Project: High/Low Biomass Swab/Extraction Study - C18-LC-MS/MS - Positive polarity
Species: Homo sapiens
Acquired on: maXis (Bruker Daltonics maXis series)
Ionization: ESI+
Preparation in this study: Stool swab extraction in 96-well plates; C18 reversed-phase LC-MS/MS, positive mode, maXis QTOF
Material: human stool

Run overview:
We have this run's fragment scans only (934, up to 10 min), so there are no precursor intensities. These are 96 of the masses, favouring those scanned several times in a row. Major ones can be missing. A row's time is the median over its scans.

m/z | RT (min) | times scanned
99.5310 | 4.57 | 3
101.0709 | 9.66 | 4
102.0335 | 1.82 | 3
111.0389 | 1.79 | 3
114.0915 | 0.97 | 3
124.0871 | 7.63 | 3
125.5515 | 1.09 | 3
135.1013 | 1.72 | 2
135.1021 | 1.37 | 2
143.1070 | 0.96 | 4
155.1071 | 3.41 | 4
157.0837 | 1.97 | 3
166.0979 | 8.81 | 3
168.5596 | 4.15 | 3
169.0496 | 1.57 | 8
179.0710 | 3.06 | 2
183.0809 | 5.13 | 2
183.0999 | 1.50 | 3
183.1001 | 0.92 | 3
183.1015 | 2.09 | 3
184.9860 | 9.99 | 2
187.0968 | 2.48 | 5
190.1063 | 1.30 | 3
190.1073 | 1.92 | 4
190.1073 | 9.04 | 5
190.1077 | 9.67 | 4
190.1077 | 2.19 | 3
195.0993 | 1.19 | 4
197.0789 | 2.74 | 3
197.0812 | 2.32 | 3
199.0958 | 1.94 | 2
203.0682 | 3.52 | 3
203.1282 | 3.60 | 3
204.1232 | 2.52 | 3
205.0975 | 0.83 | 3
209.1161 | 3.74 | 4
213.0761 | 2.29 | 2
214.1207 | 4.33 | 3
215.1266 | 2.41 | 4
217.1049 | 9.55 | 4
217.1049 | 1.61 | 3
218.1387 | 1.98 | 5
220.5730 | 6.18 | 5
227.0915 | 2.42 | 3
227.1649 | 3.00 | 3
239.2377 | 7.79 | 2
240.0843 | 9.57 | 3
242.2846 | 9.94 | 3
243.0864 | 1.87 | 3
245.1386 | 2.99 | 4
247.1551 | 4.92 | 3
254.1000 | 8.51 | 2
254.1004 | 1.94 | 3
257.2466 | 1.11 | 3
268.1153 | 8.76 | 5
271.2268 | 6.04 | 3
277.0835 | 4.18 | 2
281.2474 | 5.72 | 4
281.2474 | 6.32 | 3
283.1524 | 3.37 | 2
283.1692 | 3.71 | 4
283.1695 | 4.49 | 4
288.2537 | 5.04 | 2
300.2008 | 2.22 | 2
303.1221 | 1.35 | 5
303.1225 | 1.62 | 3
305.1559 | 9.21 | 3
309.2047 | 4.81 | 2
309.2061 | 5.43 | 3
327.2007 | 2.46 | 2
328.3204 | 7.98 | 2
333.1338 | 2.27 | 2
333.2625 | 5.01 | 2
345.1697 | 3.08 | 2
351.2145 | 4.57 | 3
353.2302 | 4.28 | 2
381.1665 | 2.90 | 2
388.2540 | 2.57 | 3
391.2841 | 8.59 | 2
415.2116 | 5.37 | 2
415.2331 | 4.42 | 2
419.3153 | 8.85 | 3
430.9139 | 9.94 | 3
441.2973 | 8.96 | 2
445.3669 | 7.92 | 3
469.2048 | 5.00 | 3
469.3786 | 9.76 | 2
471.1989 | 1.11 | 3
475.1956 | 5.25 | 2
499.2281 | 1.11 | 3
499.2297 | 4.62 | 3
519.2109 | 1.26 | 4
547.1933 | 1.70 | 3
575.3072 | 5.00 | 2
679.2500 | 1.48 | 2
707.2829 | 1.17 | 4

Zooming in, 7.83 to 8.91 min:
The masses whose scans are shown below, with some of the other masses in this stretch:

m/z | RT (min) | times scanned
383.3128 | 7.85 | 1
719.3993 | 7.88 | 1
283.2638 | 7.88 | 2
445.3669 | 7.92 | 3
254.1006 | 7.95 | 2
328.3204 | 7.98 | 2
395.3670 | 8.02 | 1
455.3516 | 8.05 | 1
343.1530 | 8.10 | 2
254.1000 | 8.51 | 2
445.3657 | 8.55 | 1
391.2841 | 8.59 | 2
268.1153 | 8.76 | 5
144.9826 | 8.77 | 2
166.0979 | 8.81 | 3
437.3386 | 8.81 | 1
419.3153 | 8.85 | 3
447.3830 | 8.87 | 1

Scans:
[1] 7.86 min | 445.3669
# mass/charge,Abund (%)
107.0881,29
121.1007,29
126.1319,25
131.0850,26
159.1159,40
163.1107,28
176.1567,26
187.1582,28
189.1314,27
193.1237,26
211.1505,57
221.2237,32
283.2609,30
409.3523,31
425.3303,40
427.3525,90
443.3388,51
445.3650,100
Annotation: The ion is C29H49O3+. A better scan would help confirm this. Much of the strong signal is not assigned to this ion.

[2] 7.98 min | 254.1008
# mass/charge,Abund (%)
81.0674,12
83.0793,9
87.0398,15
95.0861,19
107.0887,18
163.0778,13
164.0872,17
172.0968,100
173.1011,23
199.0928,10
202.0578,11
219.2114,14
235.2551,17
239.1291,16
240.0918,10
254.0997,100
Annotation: The ion is C10H17NNaO5+. A better scan would help confirm this.

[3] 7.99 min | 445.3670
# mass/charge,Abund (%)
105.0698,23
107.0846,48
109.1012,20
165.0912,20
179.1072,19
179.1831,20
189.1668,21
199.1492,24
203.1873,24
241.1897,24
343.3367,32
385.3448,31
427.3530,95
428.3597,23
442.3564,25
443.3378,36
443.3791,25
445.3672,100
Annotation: Best ion formula, uncertain: C29H49O3+.

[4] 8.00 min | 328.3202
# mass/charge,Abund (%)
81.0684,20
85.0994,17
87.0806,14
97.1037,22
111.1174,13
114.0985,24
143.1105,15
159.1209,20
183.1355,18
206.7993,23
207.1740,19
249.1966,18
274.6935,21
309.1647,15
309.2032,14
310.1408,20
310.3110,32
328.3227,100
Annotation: Best ion formula, uncertain: C20H42NO2+.

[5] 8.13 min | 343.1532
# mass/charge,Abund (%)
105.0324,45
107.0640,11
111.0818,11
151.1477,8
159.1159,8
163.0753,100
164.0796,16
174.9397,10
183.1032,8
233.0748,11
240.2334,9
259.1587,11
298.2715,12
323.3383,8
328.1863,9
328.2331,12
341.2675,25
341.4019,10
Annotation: [M+H]+ of C20H22O5; probably Di(propylene glycol) dibenzoate, CC(COCC(C)OC(=O)c1ccccc1)OC(=O)c1ccccc1 or a near isomer. (p = 0.74). Class: Benzene and substituted derivatives.
Possible structures for C20H22O5 [M+H]+ (probability):
- Di(propylene glycol) dibenzoate, CC(COCC(C)OC(=O)c1ccccc1)OC(=O)c1ccccc1 0.43
- 2-(2-benzoyloxypropoxy)propyl benzoate, CC(COC(=O)c1ccccc1)OCC(C)OC(=O)c1ccccc1 0.08
- 3-(3-benzoyloxypropoxy)propyl benzoate, O=C(OCCCOCCCOC(=O)c1ccccc1)c1ccccc1 0.07
- other 0.42
Assigned peaks:
- m/z 183.1032 C10H15O3+
- m/z 163.0753 C10H11O2+
- m/z 159.1159 C12H15+
- m/z 111.0818 C7H11O+
- m/z 105.0324 C7H5O+

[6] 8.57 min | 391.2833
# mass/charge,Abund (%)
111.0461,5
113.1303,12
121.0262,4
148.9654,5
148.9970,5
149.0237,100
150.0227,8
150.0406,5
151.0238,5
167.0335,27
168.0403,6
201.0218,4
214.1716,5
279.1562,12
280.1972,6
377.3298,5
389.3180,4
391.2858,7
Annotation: C24H39O4+; most likely C24H38O4 as [M+H]+. No structure assigned. (p = 0.94).
Assigned peaks:
- m/z 391.2858 C24H39O4+ precursor
- m/z 167.0335 C8H7O4+
- m/z 149.0237 C8H5O3+

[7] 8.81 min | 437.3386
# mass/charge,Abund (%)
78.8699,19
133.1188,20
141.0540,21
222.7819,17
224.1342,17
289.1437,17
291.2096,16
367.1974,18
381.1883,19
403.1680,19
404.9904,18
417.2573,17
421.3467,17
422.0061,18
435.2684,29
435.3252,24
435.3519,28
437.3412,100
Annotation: Best ion formula, uncertain: C28H46NaO2+. This ion alone may not settle the call. Much of the strong signal is not assigned to this ion.

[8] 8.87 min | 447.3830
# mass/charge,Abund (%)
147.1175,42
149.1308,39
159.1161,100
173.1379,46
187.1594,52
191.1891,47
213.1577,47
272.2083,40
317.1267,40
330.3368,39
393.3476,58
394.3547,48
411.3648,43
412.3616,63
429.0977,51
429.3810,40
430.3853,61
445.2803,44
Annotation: Best ion formula, uncertain: C29H51O3+. Much of the strong signal is not assigned to this ion.

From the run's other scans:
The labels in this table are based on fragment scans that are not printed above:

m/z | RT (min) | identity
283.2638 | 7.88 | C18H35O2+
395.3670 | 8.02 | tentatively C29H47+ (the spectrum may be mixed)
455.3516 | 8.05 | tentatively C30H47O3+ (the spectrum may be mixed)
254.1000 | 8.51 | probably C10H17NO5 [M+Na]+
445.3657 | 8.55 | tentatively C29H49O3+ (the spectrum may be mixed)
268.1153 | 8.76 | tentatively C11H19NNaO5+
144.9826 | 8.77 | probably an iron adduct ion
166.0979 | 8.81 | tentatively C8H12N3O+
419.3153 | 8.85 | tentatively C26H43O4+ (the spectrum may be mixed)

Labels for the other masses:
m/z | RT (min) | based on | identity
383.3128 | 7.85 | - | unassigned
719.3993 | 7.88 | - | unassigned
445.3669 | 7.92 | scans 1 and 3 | probably C29H49O3+ (the spectrum may be mixed)
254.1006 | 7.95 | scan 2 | probably C10H17NNaO5+
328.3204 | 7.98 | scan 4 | tentatively C20H42NO2+
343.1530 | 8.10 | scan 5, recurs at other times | likely Di(propylene glycol) dibenzoate or an isomer, C20H22O5 [M+H]+, usually a lab contaminant (perhaps background, or a peak's tail)
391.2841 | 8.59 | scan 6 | probably C24H38O4 [M+H]+
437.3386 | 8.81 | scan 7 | tentatively C28H46NaO2+ (the spectrum may be mixed)
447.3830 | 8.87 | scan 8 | tentatively C29H51O3+ (the spectrum may be mixed)